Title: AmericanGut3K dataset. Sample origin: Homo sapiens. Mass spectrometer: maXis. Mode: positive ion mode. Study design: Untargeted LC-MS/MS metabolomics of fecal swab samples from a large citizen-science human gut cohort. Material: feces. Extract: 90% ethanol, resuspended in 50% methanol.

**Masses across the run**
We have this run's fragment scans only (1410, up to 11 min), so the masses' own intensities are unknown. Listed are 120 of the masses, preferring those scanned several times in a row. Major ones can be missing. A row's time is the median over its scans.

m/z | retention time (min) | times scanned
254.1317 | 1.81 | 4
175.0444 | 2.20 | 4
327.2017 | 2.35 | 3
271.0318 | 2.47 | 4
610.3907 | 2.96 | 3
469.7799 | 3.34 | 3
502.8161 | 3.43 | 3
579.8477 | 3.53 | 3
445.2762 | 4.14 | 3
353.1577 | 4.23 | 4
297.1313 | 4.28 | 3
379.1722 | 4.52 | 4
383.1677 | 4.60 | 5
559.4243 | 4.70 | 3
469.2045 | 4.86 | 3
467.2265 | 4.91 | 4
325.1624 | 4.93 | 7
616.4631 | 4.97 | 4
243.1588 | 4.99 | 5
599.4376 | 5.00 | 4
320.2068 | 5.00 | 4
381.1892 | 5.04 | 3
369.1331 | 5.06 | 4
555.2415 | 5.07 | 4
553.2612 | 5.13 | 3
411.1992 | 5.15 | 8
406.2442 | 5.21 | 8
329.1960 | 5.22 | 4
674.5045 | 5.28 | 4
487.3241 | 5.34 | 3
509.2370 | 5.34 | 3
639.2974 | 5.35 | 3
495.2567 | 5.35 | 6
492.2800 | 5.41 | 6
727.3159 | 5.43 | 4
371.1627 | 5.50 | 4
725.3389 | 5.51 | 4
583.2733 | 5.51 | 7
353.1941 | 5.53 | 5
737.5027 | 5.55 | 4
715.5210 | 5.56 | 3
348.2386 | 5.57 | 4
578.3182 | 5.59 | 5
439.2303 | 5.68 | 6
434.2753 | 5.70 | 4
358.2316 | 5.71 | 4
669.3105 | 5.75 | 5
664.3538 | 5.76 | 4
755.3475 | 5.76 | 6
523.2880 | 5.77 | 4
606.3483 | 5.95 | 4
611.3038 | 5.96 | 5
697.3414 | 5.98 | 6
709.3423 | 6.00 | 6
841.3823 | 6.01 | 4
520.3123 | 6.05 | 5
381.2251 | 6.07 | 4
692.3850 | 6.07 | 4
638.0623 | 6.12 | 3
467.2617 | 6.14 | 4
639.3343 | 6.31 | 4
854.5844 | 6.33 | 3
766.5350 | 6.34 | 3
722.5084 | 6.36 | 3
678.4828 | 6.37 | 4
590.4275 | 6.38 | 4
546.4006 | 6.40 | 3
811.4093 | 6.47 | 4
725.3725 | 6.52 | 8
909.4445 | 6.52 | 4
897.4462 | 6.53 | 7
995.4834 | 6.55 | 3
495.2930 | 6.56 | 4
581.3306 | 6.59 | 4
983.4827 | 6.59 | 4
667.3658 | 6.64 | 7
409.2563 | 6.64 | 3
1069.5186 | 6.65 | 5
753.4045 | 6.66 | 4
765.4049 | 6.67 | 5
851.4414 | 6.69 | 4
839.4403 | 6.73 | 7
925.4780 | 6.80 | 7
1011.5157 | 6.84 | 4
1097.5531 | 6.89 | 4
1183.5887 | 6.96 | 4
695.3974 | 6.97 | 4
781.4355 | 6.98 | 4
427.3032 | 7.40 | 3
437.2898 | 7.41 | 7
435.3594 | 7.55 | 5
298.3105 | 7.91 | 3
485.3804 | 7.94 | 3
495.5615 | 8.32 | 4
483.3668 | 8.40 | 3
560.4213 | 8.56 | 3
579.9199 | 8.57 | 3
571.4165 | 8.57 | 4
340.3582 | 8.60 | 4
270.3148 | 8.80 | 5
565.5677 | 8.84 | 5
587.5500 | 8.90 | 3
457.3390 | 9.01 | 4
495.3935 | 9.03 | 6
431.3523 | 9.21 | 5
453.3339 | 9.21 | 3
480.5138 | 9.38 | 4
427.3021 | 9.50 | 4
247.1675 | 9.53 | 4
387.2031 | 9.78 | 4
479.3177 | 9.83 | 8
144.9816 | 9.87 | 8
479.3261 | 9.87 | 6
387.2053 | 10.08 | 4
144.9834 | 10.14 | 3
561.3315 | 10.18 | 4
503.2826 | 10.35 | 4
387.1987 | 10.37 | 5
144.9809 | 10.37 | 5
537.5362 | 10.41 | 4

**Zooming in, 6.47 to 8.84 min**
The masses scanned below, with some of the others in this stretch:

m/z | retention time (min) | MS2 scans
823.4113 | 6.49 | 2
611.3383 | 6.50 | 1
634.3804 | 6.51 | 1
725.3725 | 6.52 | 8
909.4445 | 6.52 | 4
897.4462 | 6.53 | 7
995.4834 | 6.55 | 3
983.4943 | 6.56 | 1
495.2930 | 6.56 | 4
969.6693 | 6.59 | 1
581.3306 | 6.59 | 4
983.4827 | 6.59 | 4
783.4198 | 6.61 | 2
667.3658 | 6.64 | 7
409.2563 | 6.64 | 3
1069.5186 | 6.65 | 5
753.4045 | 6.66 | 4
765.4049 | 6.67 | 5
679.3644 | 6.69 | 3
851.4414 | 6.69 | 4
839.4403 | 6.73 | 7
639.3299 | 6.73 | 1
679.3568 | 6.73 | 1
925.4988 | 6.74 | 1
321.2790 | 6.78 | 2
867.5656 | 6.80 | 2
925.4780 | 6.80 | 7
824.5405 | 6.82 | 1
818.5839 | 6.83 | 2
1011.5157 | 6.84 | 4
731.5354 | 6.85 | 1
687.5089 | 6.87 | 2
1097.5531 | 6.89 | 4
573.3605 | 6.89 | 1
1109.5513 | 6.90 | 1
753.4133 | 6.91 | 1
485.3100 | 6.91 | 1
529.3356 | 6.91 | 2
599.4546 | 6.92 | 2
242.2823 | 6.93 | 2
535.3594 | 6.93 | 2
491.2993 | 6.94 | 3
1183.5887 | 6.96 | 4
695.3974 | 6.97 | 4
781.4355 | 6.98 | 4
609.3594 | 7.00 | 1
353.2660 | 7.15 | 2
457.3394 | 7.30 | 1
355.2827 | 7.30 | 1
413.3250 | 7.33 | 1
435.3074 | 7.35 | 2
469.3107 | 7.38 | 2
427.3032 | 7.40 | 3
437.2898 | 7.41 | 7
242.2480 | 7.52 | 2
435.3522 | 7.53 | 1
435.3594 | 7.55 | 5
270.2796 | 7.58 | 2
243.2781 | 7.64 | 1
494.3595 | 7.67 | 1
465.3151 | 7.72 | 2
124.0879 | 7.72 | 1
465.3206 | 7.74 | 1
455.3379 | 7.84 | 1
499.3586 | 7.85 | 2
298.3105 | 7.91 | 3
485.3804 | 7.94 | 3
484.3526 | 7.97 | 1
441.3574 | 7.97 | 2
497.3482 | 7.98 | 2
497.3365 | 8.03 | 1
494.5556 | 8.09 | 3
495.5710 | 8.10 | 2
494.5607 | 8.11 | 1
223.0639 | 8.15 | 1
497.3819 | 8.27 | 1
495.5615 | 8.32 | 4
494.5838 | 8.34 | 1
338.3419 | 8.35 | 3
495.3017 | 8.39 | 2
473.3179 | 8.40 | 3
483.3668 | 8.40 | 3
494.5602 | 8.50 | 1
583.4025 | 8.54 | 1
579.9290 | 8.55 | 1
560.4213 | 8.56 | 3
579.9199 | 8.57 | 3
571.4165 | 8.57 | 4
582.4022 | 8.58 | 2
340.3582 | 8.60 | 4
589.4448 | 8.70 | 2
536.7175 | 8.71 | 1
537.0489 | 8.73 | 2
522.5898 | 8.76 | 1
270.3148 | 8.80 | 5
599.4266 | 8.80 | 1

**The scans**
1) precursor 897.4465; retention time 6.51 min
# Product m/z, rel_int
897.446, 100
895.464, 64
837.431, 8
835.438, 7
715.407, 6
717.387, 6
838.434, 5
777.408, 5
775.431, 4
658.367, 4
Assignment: Best ion formula, uncertain: C43H70NaO18+. This scan alone may not settle the call.

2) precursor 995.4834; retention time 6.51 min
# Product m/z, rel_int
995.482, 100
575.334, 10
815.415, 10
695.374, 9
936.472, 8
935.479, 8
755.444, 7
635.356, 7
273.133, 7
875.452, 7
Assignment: Best ion formula, uncertain: C48H76NaO20+. This scan alone may not settle the call. Confidence 0.88.
Annotated peaks:
273.133 C13H21O6+
575.334 C34H48NaO6+
695.374 C38H56NaO10+
815.415 C42H64NaO14+
995.482 C48H76NaO20+ (precursor)

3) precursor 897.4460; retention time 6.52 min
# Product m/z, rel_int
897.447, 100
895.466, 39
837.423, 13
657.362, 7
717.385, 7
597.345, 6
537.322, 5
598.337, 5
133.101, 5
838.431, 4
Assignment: Best ion formula, uncertain: C43H70NaO18+. This scan alone may not settle the call. Confidence 0.71.
Annotated peaks:
133.101 C10H13+
598.337 C31H50O11+•
837.423 C41H66NaO16+ (loss of C2H4O2)
897.447 C43H70NaO18+ (precursor)

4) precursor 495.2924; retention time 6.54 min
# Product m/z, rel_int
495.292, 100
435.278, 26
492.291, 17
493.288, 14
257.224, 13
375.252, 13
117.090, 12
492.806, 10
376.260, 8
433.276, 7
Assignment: Best ion formula, uncertain: C25H44NaO8+.

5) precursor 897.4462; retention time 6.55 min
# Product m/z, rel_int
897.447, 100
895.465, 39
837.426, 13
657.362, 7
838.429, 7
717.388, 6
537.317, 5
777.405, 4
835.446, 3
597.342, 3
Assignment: Best ion formula, uncertain: C43H70NaO18+. This scan alone may not settle the call. Confidence 0.71.
Annotated peaks:
537.317 C31H46NaO6+
835.446 C42H68NaO15+ (loss of CH2O3)
897.447 C43H70NaO18+ (precursor)

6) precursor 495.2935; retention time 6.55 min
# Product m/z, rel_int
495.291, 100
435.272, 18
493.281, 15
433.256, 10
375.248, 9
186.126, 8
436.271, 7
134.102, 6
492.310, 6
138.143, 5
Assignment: Best ion formula, uncertain: C25H44NaO8+. This scan alone may not settle the call.

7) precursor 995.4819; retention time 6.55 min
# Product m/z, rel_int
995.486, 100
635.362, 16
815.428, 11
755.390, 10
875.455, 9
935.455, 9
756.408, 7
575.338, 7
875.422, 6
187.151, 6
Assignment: Best ion formula, uncertain: C48H76NaO20+. Confidence 0.72.
Annotated peaks:
755.390 C31H63O20+
875.455 C41H72NaO18+
935.455 C46H72NaO18+ (loss of C2H4O2)
995.486 C48H76NaO20+ (precursor)

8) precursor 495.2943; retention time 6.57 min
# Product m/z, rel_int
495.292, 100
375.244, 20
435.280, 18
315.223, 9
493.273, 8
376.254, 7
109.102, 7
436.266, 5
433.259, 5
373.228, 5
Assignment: Best ion formula, uncertain: C25H44NaO8+. This scan alone may not settle the call.

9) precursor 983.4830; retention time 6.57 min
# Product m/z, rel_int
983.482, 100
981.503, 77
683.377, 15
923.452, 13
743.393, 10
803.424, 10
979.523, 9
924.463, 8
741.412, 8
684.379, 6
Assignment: Best ion formula, uncertain: C47H76NaO20+.

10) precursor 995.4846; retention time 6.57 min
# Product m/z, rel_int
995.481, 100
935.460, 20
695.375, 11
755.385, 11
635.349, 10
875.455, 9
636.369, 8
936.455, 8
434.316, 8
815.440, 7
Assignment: Best ion formula, uncertain: C48H76NaO20+. Confidence 0.54.
Annotated peaks:
635.349 C27H55O16+
695.375 C38H56NaO10+
875.455 C41H72NaO18+
935.460 C46H72NaO18+ (loss of C2H4O2)
995.481 C48H76NaO20+ (precursor)

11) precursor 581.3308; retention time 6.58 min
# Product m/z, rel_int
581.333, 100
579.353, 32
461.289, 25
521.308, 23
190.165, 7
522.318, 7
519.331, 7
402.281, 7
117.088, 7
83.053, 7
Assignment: Best ion formula, uncertain: C31H49O10+. This scan alone may not settle the call.

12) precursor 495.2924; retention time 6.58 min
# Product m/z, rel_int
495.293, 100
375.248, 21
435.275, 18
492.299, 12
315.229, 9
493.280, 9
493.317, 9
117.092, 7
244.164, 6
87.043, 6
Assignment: Mass differences fit C6H12O6 to 315.229. By mass alone: 117.092 C6H13O2+, 87.043 C4H7O2+.

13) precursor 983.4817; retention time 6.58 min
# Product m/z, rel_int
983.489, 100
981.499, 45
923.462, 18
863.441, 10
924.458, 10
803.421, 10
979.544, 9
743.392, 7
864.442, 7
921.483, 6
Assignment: Mass differences fit C2H4O2 to 923.462, C6H12O6 to 803.421.

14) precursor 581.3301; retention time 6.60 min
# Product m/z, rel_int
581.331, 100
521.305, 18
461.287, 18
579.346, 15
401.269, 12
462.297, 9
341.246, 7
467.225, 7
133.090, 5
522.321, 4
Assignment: Best ion formula, uncertain: C31H49O10+. This scan alone may not settle the call.

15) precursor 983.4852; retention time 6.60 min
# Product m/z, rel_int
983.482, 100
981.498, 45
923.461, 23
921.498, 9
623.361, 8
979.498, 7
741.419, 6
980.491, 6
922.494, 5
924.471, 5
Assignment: Best ion formula, uncertain: C47H76NaO20+. This scan alone may not settle the call.

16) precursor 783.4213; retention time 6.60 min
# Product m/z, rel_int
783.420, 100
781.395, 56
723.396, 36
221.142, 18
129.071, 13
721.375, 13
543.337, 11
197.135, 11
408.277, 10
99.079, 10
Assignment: Mass differences fit C2H4O2 to 723.396. By mass alone: 129.071 C10H9+.

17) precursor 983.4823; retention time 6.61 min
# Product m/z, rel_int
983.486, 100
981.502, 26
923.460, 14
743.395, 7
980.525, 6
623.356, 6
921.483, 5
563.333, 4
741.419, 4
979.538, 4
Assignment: Best ion formula, uncertain: C47H76NaO20+. This scan alone may not settle the call. Confidence 0.79.
Annotated peaks:
563.333 C33H48NaO6+
743.395 C39H60NaO12+
921.483 C46H74NaO17+ (loss of CH2O3)
923.460 C45H72NaO18+ (loss of C2H4O2)
983.486 C47H76NaO20+ (precursor)

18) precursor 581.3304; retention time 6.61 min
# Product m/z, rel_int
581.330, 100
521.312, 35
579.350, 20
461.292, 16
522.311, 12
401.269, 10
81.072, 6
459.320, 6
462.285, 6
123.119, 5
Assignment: Best ion formula, uncertain: C31H49O10+. This scan alone may not settle the call. Confidence 0.77.
Annotated peaks:
401.269 C25H37O4+
461.292 C27H41O6+
521.312 C29H45O8+ (loss of C2H4O2)
581.330 C31H49O10+ (precursor)

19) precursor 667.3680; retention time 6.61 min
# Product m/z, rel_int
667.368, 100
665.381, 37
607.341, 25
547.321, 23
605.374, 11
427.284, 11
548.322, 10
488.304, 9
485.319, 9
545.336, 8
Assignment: Unknown.

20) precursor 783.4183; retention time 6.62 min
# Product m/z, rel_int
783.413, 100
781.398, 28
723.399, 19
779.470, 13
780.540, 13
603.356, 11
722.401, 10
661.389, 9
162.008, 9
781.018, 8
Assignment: Mass differences fit C2H4O2 to 723.399, C6H12O6 to 603.356.

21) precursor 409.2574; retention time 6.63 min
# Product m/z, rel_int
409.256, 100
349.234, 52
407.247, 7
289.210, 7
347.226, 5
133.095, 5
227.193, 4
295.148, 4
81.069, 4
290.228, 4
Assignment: Best ion formula, uncertain: C23H37O6+. This scan alone may not settle the call.

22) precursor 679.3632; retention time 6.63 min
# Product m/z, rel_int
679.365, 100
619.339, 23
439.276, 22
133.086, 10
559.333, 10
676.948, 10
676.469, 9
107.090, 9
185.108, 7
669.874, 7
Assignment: Mass differences fit C2H4O2 to 619.339. By mass alone: 133.086 C6H13O3+.

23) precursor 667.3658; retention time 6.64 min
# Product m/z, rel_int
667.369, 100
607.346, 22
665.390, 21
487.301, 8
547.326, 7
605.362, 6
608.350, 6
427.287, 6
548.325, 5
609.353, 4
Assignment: Mass differences fit C2H4O2 to 607.346, C6H12O6 to 487.301.

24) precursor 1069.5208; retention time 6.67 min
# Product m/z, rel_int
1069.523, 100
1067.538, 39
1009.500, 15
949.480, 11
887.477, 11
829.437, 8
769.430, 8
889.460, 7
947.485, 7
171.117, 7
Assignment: Best ion formula, uncertain: C51H82NaO22+. Confidence 0.54.
Annotated peaks:
171.117 C13H15+
769.430 C38H66NaO14+
1069.523 C51H82NaO22+ (precursor)

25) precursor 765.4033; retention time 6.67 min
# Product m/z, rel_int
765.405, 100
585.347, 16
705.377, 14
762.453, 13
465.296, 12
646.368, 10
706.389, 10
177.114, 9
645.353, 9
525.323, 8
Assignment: Best ion formula, uncertain: C38H62NaO14+.

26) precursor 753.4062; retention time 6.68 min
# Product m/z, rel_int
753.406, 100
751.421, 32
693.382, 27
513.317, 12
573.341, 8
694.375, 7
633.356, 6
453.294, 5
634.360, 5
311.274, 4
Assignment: Mass differences fit C2H4O2 to 693.382, C6H12O6 to 573.341.

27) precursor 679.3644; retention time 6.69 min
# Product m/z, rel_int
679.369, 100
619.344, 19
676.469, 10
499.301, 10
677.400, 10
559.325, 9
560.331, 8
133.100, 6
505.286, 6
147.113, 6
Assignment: Mass differences fit C2H4O2 to 619.344, C6H12O6 to 499.301. By mass alone: 133.100 C10H13+.

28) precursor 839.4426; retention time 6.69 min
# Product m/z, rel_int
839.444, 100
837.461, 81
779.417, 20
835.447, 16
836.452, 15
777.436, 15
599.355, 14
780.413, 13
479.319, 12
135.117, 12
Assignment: Best ion formula, uncertain: C41H68NaO16+. This scan alone may not settle the call.

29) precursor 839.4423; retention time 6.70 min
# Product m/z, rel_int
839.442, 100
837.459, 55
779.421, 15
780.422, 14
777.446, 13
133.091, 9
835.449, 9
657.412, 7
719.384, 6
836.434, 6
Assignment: Best ion formula, uncertain: C41H68NaO16+. This scan alone may not settle the call.

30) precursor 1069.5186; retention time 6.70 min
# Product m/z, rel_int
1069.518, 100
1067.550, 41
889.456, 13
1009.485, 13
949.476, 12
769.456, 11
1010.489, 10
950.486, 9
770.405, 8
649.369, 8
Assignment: Best ion formula, uncertain: C51H82NaO22+. Confidence 0.59.
Annotated peaks:
649.369 C37H54NaO8+
889.456 C45H70NaO16+
1069.518 C51H82NaO22+ (precursor)

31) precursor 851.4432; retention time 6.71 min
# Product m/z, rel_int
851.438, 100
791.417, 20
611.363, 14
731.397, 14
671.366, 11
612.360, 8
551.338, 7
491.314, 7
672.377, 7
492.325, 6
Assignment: Best ion formula, uncertain: C42H68NaO16+. This scan alone may not settle the call. Confidence 0.82.
Annotated peaks:
491.314 C30H44NaO4+
612.360 C34H53NaO8+•
671.366 C34H55O13+
791.417 C40H64NaO14+ (loss of C2H4O2)
851.438 C42H68NaO16+ (precursor)

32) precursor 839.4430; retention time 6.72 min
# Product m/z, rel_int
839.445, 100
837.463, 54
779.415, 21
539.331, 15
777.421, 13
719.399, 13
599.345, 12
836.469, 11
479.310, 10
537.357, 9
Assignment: No confident match or formula.

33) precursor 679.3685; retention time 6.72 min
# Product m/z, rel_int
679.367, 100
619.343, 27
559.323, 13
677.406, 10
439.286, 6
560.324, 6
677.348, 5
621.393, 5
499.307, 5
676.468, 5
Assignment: Mass differences fit C6H12O6 to 499.307.

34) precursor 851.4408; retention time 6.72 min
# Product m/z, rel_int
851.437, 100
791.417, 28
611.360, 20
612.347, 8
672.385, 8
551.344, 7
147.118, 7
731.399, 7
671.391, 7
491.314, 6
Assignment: Best ion formula, uncertain: C42H68NaO16+. Confidence 0.57.
Annotated peaks:
147.118 C11H15+
491.314 C30H44NaO4+
551.344 C27H51O11+
672.385 C36H57NaO10+•
791.417 C40H64NaO14+ (loss of C2H4O2)
851.437 C42H68NaO16+ (precursor)

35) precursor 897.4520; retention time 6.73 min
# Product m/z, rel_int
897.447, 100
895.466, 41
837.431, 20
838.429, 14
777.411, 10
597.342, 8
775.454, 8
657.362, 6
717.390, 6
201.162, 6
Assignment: Mass differences fit C2H4O2 to 837.431, C6H12O6 to 717.390.

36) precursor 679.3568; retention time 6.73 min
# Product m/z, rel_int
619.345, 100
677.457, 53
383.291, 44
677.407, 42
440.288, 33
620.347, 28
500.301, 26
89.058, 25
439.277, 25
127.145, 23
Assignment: No confident match or formula.

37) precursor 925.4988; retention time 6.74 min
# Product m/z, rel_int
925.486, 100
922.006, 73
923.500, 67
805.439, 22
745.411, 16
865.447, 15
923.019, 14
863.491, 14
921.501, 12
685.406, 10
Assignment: Best ion formula, uncertain: C48H79O13P2+.

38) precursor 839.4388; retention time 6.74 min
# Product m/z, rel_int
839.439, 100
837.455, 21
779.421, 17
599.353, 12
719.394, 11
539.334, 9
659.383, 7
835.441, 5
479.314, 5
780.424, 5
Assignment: Best ion formula, uncertain: C41H68NaO16+. This scan alone may not settle the call. Confidence 0.78.
Annotated peaks:
479.314 C29H44NaO4+
539.334 C31H48NaO6+
599.353 C33H52NaO8+
659.383 C30H59O15+
719.394 C37H60NaO12+
839.439 C41H68NaO16+ (precursor)

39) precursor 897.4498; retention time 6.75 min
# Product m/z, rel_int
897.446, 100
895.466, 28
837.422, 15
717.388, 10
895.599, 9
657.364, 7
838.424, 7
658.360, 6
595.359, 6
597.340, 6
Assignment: Best ion formula, uncertain: C43H70NaO18+. This scan alone may not settle the call.

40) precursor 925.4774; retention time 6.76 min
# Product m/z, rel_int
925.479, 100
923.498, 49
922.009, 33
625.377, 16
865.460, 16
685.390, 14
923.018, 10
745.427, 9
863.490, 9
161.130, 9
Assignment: Best ion formula, uncertain: C45H74NaO18+. This scan alone may not settle the call.

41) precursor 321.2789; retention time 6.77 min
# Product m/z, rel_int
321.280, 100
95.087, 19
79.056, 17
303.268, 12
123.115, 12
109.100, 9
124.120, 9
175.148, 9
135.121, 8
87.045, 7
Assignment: Composition C21H37O2+; not identified further.

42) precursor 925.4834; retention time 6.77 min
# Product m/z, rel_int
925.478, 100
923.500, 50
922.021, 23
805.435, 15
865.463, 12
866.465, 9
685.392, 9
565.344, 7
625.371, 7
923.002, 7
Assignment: Mass differences fit C2H4O2 to 865.463.

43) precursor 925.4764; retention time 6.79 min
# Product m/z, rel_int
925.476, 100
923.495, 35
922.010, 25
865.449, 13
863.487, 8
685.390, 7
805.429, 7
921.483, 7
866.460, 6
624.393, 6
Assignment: Best ion formula, uncertain: C45H74NaO18+. This scan alone may not settle the call.

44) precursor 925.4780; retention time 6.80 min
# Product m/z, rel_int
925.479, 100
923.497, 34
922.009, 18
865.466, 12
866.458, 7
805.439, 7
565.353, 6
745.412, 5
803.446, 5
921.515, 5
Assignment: Best ion formula, uncertain: C45H74NaO18+. This scan alone may not settle the call.

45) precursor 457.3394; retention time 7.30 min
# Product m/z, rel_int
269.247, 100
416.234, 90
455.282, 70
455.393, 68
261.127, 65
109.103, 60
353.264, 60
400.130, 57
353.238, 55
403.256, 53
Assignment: Best ion formula, uncertain: C24H51NaO4P+. Another ion of the same compound would help confirm this.

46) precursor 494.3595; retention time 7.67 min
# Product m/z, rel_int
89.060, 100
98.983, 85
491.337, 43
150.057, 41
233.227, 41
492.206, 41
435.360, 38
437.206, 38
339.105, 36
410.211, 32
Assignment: Best ion formula, uncertain: C25H53NO6P+.

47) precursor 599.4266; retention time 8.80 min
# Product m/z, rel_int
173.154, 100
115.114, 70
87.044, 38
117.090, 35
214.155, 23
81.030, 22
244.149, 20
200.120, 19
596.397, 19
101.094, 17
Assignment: By mass alone: 173.154 C10H21O2+, 87.044 C4H7O2+.

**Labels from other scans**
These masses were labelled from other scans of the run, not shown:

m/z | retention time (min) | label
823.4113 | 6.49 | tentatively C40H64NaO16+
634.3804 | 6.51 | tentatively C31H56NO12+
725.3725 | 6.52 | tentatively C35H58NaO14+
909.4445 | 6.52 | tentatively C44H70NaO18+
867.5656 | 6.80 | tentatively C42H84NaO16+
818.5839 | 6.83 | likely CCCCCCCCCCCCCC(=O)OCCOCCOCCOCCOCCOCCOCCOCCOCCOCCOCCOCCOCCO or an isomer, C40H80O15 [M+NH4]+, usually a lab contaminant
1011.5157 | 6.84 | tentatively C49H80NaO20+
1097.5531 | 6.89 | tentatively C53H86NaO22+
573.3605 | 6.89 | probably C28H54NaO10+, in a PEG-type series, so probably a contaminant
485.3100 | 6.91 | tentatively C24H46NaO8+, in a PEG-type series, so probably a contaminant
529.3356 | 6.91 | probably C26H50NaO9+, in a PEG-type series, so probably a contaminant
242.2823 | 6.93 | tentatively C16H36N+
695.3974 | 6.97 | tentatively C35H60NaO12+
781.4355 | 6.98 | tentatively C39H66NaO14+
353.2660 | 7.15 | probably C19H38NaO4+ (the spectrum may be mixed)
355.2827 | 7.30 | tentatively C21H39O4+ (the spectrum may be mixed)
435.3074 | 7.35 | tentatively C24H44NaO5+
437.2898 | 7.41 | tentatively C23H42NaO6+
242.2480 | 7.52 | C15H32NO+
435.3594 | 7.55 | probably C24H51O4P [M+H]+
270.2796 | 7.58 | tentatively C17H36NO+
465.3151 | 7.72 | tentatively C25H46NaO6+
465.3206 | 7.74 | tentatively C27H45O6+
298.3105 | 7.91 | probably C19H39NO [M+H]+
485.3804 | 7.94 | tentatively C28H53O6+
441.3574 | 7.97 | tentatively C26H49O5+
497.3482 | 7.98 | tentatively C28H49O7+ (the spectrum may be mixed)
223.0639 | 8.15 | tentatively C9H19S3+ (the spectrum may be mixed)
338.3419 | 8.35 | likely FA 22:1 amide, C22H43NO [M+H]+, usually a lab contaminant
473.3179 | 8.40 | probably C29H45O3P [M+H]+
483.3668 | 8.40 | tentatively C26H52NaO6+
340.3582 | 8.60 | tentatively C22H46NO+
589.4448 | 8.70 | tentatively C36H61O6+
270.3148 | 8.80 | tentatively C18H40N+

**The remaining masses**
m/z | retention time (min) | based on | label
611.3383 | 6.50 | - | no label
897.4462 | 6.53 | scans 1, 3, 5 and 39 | tentatively C43H70NaO18+
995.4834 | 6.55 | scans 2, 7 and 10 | tentatively C48H76NaO20+
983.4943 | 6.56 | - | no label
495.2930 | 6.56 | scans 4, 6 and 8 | tentatively C25H44NaO8+
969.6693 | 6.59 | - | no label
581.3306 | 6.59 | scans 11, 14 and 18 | tentatively C31H49O10+
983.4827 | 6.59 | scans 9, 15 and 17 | tentatively C47H76NaO20+
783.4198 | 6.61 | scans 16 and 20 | no label
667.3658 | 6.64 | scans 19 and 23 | no label
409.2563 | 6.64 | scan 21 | tentatively C23H37O6+
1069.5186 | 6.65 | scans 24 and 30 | tentatively C51H82NaO22+
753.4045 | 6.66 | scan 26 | no label
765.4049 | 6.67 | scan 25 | tentatively C38H62NaO14+
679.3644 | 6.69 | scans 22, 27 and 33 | no label
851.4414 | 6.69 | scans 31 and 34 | tentatively C42H68NaO16+
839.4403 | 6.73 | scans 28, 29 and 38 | tentatively C41H68NaO16+
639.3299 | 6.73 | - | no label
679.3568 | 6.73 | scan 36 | no label
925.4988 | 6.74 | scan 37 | tentatively C48H79O13P2+
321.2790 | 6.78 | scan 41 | probably C21H37O2+
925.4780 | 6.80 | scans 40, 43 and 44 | tentatively C45H74NaO18+
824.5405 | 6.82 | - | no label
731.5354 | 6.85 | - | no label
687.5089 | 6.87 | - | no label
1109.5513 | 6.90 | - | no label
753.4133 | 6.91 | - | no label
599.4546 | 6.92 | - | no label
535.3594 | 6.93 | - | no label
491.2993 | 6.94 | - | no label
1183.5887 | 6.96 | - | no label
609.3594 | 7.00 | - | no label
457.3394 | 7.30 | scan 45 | tentatively C24H51NaO4P+
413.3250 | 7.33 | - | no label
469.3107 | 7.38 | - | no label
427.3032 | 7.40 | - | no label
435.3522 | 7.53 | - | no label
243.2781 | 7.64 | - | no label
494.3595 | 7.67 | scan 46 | tentatively C25H53NO6P+
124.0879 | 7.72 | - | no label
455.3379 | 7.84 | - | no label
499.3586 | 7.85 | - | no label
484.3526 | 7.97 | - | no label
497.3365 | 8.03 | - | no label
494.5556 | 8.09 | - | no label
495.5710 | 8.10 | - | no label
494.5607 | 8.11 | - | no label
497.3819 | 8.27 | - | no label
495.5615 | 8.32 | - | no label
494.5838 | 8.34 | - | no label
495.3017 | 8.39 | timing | probably [M+Na]+ of the molecule that gives 473.3179 (C29H45O3P)
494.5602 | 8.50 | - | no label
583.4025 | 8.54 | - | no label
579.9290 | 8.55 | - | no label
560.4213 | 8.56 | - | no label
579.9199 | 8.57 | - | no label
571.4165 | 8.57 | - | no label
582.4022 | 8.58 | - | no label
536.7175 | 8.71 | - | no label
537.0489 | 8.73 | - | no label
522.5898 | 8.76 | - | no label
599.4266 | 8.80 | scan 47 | no label

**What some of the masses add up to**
- At 8.40 min, 2 masses probably come from one molecule, C29H45O3P: 473.3179 [M+H]+ and 495.3017 [M+Na]+.